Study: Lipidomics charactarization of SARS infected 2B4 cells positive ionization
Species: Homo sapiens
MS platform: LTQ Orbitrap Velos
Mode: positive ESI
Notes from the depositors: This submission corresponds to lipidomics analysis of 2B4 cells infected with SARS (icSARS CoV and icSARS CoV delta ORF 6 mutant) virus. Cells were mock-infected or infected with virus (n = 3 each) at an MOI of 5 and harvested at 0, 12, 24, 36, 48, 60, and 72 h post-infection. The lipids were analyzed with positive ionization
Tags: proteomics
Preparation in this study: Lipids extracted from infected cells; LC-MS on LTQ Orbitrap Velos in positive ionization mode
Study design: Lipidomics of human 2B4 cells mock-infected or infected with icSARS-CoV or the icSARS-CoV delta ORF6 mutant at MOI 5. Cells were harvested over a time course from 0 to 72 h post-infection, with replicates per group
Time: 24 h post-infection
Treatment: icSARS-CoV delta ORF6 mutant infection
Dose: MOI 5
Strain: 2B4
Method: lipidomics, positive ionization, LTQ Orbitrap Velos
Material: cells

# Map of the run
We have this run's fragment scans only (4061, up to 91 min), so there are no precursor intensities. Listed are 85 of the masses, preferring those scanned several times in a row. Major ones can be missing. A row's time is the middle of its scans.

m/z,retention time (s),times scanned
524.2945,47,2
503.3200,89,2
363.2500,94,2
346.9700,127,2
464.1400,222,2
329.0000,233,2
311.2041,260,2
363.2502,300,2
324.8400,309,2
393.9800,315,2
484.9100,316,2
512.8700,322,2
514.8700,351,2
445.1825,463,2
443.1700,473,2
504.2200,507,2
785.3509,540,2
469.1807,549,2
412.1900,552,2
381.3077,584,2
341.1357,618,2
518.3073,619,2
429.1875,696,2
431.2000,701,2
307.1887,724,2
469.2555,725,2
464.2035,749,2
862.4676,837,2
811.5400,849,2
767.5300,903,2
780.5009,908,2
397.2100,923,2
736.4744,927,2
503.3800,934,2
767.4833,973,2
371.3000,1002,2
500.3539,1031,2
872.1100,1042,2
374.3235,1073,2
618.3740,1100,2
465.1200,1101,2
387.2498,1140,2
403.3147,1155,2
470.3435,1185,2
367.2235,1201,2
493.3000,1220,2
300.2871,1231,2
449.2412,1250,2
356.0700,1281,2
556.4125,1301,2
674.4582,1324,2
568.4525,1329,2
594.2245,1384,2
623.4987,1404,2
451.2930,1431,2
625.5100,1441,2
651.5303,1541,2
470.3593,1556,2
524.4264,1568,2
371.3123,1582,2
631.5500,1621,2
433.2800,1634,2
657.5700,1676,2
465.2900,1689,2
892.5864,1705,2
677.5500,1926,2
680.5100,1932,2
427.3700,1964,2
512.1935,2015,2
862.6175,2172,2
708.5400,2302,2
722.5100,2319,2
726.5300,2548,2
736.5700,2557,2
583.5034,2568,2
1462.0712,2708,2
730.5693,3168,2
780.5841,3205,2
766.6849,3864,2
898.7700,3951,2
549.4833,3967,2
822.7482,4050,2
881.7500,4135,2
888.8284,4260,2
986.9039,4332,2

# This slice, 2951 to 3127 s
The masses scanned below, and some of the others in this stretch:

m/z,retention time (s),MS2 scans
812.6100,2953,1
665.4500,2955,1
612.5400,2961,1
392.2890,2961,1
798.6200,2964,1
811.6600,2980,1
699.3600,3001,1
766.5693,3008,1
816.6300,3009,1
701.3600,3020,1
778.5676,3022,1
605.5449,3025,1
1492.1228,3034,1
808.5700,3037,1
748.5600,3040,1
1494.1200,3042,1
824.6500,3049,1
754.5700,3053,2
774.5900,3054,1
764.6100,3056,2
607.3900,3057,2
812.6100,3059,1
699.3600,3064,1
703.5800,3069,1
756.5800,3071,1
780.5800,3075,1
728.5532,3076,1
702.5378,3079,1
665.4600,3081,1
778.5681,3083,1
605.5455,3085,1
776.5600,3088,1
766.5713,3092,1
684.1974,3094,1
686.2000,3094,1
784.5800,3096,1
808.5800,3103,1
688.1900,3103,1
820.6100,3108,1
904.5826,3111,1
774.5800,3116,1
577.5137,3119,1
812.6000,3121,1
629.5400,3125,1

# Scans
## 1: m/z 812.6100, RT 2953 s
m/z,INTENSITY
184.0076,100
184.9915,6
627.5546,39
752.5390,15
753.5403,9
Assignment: Ion formula probably C46H87NO8P+. A better scan would help confirm this.

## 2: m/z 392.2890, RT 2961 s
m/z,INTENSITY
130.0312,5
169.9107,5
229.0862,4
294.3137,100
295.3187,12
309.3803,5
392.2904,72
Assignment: Ion formula probably C20H43NO4P+.
Peaks: 294.3137 C20H40N+ loss of H3PO4; 392.2904 precursor

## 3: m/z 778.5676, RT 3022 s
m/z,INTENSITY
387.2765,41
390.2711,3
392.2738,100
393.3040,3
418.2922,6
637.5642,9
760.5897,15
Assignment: Ion formula probably C45H81NO7P+. A better scan would help confirm this.

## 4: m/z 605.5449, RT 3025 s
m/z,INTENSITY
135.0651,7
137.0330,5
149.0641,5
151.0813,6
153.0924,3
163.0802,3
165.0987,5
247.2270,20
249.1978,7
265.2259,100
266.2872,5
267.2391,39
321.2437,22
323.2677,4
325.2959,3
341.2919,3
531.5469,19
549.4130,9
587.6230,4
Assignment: The ion is C39H73O4+. A better scan would help confirm this.

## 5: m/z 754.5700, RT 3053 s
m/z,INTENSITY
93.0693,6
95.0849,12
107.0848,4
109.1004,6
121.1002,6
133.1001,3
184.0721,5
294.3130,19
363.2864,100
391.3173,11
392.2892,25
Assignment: The ion is C43H81NO7P+.
Peaks: 93.0693 C7H9+; 95.0849 C7H11+; 107.0848 C8H11+; 109.1004 C8H13+; 121.1002 C9H13+; 184.0721 C5H15NO4P+; 294.3130 C20H40N+; 363.2864 C23H39O3+; 391.3173 C25H43O3+; 392.2892 C20H43NO4P+

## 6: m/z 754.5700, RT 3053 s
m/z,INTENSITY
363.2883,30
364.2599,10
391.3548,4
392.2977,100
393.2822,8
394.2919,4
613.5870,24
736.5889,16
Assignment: The ion is C43H81NO7P+.

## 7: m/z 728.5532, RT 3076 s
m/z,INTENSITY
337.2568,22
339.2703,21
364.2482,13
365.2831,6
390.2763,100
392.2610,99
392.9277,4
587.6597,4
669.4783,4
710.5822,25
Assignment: Ion formula probably C41H79NO7P+. A better scan would help confirm this.

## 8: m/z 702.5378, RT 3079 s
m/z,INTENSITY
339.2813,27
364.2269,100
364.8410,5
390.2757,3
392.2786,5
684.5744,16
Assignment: The ion is C39H77NO7P+. A better scan would help confirm this.

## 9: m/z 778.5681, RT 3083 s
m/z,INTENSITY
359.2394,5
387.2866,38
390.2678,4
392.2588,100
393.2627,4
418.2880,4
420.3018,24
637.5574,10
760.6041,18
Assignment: Ion formula probably C45H81NO7P+.
Peaks: 387.2866 C25H39O3+

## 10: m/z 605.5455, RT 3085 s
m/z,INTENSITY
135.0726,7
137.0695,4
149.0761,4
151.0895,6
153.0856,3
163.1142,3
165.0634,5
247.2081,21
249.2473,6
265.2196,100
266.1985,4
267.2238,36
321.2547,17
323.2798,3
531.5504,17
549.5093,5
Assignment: The ion is C39H73O4+. A better scan would help confirm this.

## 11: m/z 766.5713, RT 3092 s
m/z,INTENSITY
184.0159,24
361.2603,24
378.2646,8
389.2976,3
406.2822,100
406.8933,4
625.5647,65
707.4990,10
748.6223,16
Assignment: Ion formula probably C44H81NO7P+. A better scan would help confirm this.
Peaks: 625.5647 C39H78O3P+ loss of C5H3NO4

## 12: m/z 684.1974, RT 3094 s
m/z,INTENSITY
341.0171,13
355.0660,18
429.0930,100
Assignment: Likely siloxane background ion. A better scan would help confirm this.

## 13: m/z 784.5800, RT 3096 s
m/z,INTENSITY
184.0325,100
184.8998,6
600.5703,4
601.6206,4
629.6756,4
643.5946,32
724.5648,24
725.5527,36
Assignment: Ion formula probably C44H83NO8P+. A better scan would help confirm this.

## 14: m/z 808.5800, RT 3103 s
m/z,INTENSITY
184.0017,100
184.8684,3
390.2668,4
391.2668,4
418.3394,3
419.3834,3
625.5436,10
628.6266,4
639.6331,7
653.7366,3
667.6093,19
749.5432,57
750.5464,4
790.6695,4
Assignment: Tentatively the lipid PC 38:5 (C46H82NO8P, [M+H]+). A better scan would help confirm this.
Peaks: 749.5432 C44H78O7P+ loss of C2H5NO

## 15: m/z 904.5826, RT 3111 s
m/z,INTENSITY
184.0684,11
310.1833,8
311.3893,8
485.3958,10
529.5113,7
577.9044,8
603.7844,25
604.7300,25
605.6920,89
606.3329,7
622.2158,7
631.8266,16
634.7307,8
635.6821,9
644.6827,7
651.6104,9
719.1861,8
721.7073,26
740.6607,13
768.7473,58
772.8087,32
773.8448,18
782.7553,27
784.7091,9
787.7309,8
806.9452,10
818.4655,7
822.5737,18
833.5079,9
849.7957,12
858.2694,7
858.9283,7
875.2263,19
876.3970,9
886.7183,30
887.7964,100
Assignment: Ion formula probably C47H87NO13P+. Some main peaks are unassigned, so the spectrum may be mixed.

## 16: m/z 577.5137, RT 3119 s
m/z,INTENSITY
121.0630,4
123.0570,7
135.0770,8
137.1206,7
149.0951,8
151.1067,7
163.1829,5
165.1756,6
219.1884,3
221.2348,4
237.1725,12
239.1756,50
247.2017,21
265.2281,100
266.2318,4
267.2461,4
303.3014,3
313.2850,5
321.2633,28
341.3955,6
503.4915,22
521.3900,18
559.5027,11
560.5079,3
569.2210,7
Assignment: Ion formula probably C37H69O4+. A better scan would help confirm this.

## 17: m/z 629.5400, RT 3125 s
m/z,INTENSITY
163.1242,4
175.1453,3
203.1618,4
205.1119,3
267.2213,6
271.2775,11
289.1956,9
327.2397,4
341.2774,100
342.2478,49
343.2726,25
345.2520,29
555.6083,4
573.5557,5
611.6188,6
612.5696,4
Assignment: Tentative formulas, best first: C36H73N2O6+ 0.14. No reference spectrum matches.

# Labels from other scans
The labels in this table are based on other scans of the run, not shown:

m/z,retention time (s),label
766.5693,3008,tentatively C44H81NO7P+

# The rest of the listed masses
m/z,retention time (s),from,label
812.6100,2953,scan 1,tentatively C46H87NO8P+
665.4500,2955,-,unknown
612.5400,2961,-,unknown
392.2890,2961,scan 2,tentatively C20H43NO4P+
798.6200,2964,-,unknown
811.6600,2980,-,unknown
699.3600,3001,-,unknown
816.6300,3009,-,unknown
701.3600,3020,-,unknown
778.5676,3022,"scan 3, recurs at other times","tentatively C45H81NO7P+ (perhaps background, or a peak's tail)"
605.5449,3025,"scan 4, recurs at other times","probably C39H73O4+ (perhaps background, or a peak's tail)"
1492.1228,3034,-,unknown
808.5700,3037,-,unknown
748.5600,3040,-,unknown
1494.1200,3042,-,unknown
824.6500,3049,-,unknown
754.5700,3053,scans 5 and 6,C43H81NO7P+
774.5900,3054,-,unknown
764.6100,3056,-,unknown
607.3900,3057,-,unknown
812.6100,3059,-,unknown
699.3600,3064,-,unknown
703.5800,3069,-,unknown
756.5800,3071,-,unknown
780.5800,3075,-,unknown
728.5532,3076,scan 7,tentatively C41H79NO7P+
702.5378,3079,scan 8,probably C39H77NO7P+
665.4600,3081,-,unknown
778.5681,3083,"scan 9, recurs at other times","tentatively C45H81NO7P+ (perhaps background, or a peak's tail)"
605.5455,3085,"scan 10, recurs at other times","probably C39H73O4+ (perhaps background, or a peak's tail)"
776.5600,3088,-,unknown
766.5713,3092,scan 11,tentatively C44H81NO7P+
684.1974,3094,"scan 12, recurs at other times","probably a siloxane background ion (perhaps background, or a peak's tail)"
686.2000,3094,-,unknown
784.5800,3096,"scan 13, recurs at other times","tentatively C44H83NO8P+ (perhaps background, or a peak's tail)"
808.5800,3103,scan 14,"tentatively PC 38:5, C46H82NO8P [M+H]+"
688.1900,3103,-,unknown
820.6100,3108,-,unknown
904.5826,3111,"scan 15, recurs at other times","tentatively C47H87NO13P+ (the spectrum may be mixed) (perhaps background, or a peak's tail)"
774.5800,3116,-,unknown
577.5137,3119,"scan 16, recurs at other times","tentatively C37H69O4+ (perhaps background, or a peak's tail)"
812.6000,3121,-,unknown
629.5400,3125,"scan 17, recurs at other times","unknown (perhaps background, or a peak's tail)"